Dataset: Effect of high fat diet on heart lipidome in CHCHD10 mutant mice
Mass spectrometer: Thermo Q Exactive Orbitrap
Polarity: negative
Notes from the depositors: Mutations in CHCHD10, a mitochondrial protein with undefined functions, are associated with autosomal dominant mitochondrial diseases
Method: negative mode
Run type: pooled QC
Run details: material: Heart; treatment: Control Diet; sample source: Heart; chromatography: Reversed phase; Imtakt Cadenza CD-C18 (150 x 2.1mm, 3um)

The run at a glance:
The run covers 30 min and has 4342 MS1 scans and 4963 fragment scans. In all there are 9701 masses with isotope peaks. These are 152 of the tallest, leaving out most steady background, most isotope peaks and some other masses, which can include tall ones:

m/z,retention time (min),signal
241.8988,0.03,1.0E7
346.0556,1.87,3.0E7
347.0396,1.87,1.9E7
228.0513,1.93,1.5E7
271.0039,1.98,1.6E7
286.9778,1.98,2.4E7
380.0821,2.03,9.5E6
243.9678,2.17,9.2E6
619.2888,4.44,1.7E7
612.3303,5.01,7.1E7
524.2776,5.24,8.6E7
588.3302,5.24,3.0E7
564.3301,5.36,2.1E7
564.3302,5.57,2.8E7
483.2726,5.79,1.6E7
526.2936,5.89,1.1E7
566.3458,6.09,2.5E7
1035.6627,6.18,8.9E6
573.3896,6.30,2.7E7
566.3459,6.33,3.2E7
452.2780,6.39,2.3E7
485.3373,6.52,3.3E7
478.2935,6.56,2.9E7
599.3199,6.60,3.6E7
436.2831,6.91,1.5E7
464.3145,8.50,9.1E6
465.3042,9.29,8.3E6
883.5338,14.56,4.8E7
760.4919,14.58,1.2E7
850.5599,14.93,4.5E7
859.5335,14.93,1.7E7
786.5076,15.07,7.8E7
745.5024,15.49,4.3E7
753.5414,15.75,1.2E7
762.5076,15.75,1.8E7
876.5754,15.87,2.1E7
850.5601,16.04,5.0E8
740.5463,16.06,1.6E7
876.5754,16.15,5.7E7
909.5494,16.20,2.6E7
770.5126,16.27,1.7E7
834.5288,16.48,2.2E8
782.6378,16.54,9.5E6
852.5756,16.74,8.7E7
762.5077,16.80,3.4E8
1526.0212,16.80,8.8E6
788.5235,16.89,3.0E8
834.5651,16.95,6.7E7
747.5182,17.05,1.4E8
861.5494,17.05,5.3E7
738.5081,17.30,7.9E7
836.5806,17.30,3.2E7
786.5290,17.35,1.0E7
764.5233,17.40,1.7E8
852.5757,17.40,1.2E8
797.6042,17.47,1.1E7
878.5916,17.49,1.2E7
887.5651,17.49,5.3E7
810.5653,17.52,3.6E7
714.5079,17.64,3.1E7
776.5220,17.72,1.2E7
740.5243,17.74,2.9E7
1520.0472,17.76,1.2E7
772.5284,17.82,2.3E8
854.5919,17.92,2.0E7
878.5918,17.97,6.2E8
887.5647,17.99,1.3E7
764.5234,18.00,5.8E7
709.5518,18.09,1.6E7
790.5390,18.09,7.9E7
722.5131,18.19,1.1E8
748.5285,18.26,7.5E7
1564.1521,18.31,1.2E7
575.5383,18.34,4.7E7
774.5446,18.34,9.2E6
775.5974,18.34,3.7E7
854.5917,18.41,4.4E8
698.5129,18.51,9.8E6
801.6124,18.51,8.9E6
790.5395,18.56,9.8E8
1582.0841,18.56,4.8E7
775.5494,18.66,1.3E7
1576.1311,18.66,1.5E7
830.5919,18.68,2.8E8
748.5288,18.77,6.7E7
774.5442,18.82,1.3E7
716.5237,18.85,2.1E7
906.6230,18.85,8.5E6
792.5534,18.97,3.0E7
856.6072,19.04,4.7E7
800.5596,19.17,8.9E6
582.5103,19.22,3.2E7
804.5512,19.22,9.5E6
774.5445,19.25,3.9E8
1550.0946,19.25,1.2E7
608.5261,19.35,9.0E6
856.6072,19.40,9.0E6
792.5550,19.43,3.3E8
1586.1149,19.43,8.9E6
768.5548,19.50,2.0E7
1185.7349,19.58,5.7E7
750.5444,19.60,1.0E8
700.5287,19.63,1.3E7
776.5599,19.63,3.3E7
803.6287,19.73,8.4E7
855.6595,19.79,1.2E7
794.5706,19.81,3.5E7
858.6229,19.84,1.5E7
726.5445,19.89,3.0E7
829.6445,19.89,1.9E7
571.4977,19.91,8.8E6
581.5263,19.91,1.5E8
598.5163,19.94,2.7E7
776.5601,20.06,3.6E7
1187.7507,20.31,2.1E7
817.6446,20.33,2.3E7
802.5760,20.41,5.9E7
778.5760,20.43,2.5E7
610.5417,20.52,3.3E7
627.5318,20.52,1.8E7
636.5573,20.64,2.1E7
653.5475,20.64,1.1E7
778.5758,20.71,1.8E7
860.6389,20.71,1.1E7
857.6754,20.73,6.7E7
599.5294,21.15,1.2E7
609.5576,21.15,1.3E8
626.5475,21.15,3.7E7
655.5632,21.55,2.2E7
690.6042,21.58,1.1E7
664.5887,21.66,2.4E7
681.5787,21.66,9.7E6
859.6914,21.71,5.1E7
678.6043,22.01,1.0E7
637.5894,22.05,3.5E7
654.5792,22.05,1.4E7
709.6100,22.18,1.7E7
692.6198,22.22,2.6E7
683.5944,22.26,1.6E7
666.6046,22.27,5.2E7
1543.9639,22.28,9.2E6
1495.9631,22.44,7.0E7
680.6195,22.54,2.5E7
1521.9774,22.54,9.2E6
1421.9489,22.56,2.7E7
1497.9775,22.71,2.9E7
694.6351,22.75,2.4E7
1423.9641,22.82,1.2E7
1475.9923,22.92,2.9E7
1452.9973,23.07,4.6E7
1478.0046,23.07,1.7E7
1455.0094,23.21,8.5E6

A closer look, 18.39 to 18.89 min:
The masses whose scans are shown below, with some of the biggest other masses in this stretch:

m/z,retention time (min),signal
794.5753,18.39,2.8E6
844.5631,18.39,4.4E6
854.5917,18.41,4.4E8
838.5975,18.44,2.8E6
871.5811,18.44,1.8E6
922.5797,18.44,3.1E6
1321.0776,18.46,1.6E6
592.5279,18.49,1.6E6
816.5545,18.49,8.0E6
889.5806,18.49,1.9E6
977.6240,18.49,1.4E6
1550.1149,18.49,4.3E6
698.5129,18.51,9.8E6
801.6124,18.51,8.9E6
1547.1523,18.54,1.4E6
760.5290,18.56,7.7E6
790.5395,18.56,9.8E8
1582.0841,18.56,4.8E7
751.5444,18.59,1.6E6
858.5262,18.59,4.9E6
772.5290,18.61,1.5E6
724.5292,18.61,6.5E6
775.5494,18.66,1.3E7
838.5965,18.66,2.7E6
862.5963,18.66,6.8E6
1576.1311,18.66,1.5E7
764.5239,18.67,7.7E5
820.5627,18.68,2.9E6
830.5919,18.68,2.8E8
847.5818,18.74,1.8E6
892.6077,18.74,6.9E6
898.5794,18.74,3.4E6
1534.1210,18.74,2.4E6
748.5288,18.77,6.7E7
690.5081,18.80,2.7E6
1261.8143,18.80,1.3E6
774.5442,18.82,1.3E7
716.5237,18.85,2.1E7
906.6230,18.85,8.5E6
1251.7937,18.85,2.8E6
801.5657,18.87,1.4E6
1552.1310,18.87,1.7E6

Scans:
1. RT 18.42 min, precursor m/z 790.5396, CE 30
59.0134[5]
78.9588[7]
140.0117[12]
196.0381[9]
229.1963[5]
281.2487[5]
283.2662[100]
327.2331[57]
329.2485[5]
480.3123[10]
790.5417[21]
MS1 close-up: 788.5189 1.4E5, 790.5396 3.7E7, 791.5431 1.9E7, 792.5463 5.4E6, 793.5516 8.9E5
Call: Assigned ions: 327.2331 C22H31O2-, 140.0117 C2H7NO4P-. The ion is C45H77NO8P-.

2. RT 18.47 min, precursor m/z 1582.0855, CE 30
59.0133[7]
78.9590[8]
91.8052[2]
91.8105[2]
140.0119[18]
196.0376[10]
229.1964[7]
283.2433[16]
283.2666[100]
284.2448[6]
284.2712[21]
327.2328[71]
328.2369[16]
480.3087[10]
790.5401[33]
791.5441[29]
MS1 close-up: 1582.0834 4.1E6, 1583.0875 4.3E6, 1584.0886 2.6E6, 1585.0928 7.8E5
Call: Appears at about the same time as scan 1, and together they fit one molecule, C45H78NO8P, as [M-H]- there and [2M-H]- here. So this ion is probably C90H155N2O16P2-.

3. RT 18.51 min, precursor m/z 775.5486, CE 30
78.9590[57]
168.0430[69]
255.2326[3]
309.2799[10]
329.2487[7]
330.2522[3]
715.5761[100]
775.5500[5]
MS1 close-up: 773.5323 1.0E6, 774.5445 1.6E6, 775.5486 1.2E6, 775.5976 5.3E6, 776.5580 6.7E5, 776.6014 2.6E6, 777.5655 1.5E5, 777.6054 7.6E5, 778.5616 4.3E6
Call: The ion is C42H80O10P-. (p = 0.94) Class: Glycerophospholipids. A better scan would help confirm this. The spectrum may be mixed.

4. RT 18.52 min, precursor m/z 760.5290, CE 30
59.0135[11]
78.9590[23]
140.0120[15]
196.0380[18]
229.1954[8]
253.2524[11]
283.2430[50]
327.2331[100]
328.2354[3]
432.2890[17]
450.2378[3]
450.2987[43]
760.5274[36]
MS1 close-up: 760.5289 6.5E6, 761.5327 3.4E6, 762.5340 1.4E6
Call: Ion C44H75NO7P-, likely [M-H]- of C44H76NO7P; structure open. (p = 0.99)

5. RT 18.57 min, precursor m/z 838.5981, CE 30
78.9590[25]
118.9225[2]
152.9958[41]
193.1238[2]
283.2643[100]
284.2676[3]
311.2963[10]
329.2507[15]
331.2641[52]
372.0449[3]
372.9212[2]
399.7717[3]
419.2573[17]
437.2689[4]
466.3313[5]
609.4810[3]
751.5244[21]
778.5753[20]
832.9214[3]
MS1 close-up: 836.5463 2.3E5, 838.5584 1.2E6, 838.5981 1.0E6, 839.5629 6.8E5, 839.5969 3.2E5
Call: Ion C47H85NO9P-, likely [M+HCOO]- of C46H84NO7P; structure open. (p = 0.76) Class: Glycerophospholipids. A better scan would help confirm this. The spectrum may be mixed.

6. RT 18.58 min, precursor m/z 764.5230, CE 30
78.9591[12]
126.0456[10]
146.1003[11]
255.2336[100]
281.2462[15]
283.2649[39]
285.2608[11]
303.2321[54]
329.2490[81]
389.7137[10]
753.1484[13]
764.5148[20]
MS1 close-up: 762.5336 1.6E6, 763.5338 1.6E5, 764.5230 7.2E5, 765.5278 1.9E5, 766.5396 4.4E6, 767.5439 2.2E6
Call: Assigned ions: 329.2490 C22H33O2-, 303.2321 C20H31O2-, 283.2649 C18H35O2-, 255.2336 C16H31O2-, 78.9591 O3P-. Ion C43H75NO8P-, likely [M-H]- of C43H76NO8P; structure open. (p = 0.94) Class: Glycerophospholipids.

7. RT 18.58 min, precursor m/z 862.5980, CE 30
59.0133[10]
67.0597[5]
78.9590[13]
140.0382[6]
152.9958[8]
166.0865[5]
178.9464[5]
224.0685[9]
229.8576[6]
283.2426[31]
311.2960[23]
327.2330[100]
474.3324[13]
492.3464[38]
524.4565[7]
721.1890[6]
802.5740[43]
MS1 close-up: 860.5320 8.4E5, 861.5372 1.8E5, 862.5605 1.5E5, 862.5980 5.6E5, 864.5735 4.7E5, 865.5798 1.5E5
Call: Assigned ions: 802.5740 C47H81NO7P-, 492.3464 C25H51NO6P-, 327.2330 C22H31O2-, 311.2960 C20H39O2-, 283.2426 C21H31-, 78.9590 O3P-. A weak lead: PC O-40:7, C48H84NO7P, [M+HCOO]-. (p = 0.50)

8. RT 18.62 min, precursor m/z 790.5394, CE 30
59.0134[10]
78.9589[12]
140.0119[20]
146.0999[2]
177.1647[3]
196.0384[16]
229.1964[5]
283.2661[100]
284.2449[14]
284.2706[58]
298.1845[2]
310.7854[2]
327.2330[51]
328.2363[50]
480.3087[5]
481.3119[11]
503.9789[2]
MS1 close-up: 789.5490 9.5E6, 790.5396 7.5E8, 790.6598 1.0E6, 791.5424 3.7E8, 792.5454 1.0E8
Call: The ion is C45H77NO8P-.

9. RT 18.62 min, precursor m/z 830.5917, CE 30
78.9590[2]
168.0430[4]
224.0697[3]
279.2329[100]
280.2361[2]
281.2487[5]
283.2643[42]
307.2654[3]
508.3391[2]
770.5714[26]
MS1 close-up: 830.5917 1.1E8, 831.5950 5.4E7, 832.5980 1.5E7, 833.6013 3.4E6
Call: Fragments: 770.5714 C43H81NO8P-, 283.2643 C18H35O2-, 279.2329 C18H31O2-. The fragments point to phosphatidylcholine: PC 18:0_18:2, C44H84NO8P, [M+HCOO]-.

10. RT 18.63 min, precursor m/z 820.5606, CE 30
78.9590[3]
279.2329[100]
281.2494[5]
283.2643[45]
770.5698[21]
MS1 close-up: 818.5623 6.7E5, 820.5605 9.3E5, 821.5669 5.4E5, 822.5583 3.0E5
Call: Comes out with scan 9, and the two masses fit one molecule, C44H84NO8P, as [M+HCOO]- there and [M+Cl]- here. Fragment formulas: 283.2643 C18H35O2-, 281.2494 C18H33O2-, 279.2329 C18H31O2-. A weak lead: PC 36:2, C44H84NO8P, [M+Cl]-. (p = 0.67)

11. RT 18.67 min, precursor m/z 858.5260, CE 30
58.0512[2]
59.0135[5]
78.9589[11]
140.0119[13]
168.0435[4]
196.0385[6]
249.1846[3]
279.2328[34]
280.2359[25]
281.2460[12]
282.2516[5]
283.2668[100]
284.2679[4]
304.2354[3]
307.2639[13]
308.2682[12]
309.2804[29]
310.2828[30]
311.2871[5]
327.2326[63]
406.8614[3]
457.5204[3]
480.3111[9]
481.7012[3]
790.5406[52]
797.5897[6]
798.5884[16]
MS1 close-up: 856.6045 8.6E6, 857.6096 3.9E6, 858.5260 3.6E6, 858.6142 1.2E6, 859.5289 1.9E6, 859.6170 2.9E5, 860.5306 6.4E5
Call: This mass peaks at the same time as that of scan 1, and the two masses fit one molecule, C45H78NO8P, as [M-H]- there and [M-H+HCOONa]- here. The ion is then C46H78NNaO10P-.

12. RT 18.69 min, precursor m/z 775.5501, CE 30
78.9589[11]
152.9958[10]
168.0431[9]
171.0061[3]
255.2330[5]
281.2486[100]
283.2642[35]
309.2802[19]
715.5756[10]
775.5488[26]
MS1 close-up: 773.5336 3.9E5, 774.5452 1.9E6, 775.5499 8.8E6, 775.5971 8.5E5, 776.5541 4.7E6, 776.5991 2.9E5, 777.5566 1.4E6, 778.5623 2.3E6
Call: Assigned product ions: 283.2642 C18H35O2-, 281.2486 C18H33O2-. Lipid: PG 18:0_18:1 (C42H81O10P, [M-H]-).

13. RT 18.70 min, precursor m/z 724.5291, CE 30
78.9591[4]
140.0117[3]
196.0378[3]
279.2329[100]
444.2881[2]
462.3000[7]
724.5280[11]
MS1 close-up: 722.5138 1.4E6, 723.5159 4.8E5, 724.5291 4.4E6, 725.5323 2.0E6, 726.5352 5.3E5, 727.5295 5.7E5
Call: Assigned product ions: 462.3000 C23H45NO6P-, 279.2329 C18H31O2-. Ion C41H75NO7P-, likely [M-H]- of C41H76NO7P; structure open. (p = 1.00) Class: Glycerophospholipids.

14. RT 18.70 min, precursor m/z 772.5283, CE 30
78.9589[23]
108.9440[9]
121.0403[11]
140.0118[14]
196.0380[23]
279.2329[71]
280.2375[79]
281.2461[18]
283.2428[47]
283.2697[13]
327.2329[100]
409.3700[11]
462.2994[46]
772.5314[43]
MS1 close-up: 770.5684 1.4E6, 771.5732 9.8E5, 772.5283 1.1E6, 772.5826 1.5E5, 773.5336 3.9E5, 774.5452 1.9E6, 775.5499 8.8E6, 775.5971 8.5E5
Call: Peaks explained: 462.2994 C23H45NO6P-, 327.2329 C22H31O2-, 283.2428 C21H31-, 279.2329 C18H31O2-. Likely the lipid PE O-40:8 (C45H76NO7P, [M-H]-). (p = 0.76)

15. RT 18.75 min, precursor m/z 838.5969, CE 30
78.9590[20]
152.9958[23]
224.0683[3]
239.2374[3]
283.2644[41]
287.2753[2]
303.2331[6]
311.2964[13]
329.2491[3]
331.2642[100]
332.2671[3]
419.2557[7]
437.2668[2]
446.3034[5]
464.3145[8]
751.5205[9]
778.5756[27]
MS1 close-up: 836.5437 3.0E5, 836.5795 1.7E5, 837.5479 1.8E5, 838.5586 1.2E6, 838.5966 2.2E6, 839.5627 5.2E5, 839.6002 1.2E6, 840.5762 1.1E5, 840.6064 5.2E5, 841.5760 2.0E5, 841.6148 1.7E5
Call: Mass differences fit C2H4O2 to 778.5756. Assigned ions: 778.5756 C45H81NO7P-, 331.2642 C22H35O2-, 283.2644 C18H35O2-. Ion C47H85NO9P-, likely [M+HCOO]- of C46H84NO7P; structure open. (p = 0.80)

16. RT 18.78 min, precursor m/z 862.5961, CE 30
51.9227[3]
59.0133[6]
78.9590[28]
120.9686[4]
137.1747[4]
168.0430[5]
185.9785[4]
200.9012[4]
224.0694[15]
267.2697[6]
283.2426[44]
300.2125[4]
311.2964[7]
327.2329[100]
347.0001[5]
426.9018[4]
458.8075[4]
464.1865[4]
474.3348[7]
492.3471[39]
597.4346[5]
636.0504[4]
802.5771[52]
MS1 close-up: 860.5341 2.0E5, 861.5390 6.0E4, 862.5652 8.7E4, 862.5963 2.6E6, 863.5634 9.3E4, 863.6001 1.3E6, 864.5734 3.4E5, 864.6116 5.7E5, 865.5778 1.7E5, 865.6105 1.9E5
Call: Fragment formulas: 802.5771 C47H81NO7P-, 327.2329 C22H31O2-, 283.2426 C21H31-. A weak lead: PC O-40:7, C48H84NO7P, [M+HCOO]-. (p = 0.51)

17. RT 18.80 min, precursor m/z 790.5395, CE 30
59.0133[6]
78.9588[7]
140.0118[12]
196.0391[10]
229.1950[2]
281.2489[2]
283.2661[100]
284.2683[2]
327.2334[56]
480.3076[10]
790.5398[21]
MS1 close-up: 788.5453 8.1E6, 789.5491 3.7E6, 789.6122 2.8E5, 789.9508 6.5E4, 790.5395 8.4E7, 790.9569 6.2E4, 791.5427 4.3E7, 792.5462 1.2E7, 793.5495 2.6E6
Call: Fragment formulas: 327.2334 C22H31O2-, 140.0118 C2H7NO4P-, 78.9588 O3P-, 59.0133 C2H3O2-. The ion is C45H77NO8P-.

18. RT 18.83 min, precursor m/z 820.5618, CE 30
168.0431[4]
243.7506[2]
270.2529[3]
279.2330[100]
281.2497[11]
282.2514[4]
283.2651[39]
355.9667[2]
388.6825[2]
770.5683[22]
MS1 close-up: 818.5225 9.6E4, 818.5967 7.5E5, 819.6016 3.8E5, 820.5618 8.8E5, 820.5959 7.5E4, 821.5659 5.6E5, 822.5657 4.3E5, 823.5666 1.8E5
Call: This mass peaks at the same time as that of scan 9, and the two masses fit one molecule, C44H84NO8P, as [M+HCOO]- there and [M+Cl]- here. Assigned ions: 283.2651 C18H35O2-, 279.2330 C18H31O2-. A weak lead: PC 36:2, C44H84NO8P, [M+Cl]-. (p = 0.54)

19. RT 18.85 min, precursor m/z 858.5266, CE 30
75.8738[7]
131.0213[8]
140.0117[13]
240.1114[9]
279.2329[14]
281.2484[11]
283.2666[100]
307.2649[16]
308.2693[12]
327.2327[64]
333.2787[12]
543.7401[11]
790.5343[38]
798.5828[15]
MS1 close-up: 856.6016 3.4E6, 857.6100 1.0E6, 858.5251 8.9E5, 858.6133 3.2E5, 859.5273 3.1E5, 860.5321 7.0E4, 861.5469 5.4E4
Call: This mass peaks at the same time as that of scan 1, and together they fit one molecule, C45H78NO8P, as [M-H]- there and [M-H+HCOONa]- here. That would make the ion C46H78NNaO10P-.

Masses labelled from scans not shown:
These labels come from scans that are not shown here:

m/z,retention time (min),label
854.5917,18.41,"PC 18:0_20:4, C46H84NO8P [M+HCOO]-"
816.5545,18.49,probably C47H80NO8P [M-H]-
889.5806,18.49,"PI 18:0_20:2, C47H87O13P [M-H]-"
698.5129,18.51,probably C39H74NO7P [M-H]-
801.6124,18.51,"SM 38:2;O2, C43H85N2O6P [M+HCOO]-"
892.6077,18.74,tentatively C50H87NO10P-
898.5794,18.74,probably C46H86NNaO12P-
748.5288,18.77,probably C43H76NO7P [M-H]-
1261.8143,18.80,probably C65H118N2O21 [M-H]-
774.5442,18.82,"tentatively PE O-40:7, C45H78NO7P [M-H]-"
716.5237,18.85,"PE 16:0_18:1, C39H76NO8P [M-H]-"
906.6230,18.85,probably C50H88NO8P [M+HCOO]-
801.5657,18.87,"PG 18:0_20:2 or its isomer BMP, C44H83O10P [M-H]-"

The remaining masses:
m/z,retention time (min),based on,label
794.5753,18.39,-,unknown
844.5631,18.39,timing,probably [M+Cl]- of the molecule that gives 854.5917 (PC 18:0_20:4)
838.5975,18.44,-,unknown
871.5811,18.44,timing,probably [M+NO3]- of the molecule that gives 854.5917 (PC 18:0_20:4)
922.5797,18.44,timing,probably [M+HCOO+HCOONa]- of the molecule that gives 854.5917 (PC 18:0_20:4)
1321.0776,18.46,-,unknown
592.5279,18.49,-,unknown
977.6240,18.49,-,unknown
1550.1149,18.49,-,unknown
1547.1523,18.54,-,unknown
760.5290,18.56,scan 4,probably C44H76NO7P [M-H]-
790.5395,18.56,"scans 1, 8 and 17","probably C45H77NO8P-, which with 858.5262 and 1582.0841 fits [M-H]- of C45H78NO8P"
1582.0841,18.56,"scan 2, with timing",probably [2M-H]- of the molecule that gives 790.5395 (C45H78NO8P)
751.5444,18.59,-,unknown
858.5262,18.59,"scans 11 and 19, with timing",probably [M-H+HCOONa]- of the molecule that gives 790.5395 (C45H78NO8P)
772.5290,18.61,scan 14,"likely PE O-40:8, C45H76NO7P [M-H]-"
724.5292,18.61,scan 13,probably C41H76NO7P [M-H]-
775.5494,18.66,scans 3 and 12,"PG 18:0_18:1 or its isomer BMP, C42H81O10P [M-H]-"
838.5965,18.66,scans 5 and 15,probably C46H84NO7P [M+HCOO]- (the spectrum may be mixed)
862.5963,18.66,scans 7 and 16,"tentatively PC O-40:7, C48H84NO7P [M+HCOO]-"
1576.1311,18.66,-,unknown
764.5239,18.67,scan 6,probably C43H76NO8P [M-H]-
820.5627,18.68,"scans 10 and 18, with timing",probably [M+Cl]- of the molecule that gives 830.5919 (PC 18:0_18:2)
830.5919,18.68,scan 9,"PC 18:0_18:2, C44H84NO8P [M+HCOO]-"
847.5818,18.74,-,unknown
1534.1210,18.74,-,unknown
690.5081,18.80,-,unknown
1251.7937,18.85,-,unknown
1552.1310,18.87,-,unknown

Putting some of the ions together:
- At 18.41 min, 4 masses probably come from one molecule, PC 18:0_20:4 (C46H84NO8P): 854.5917 [M+HCOO]-, 844.5631 [M+Cl]-, 871.5811 [M+NO3]- and 922.5797 [M+HCOO+HCOONa]-.
- At 18.56 min, 3 masses probably come from one molecule, C45H78NO8P: 790.5395 [M-H]-, 858.5262 [M-H+HCOONa]- and 1582.0841 [2M-H]-.
- At 18.68 min, 2 masses probably come from one molecule, PC 18:0_18:2 (C44H84NO8P): 830.5919 [M+HCOO]- and 820.5627 [M+Cl]-.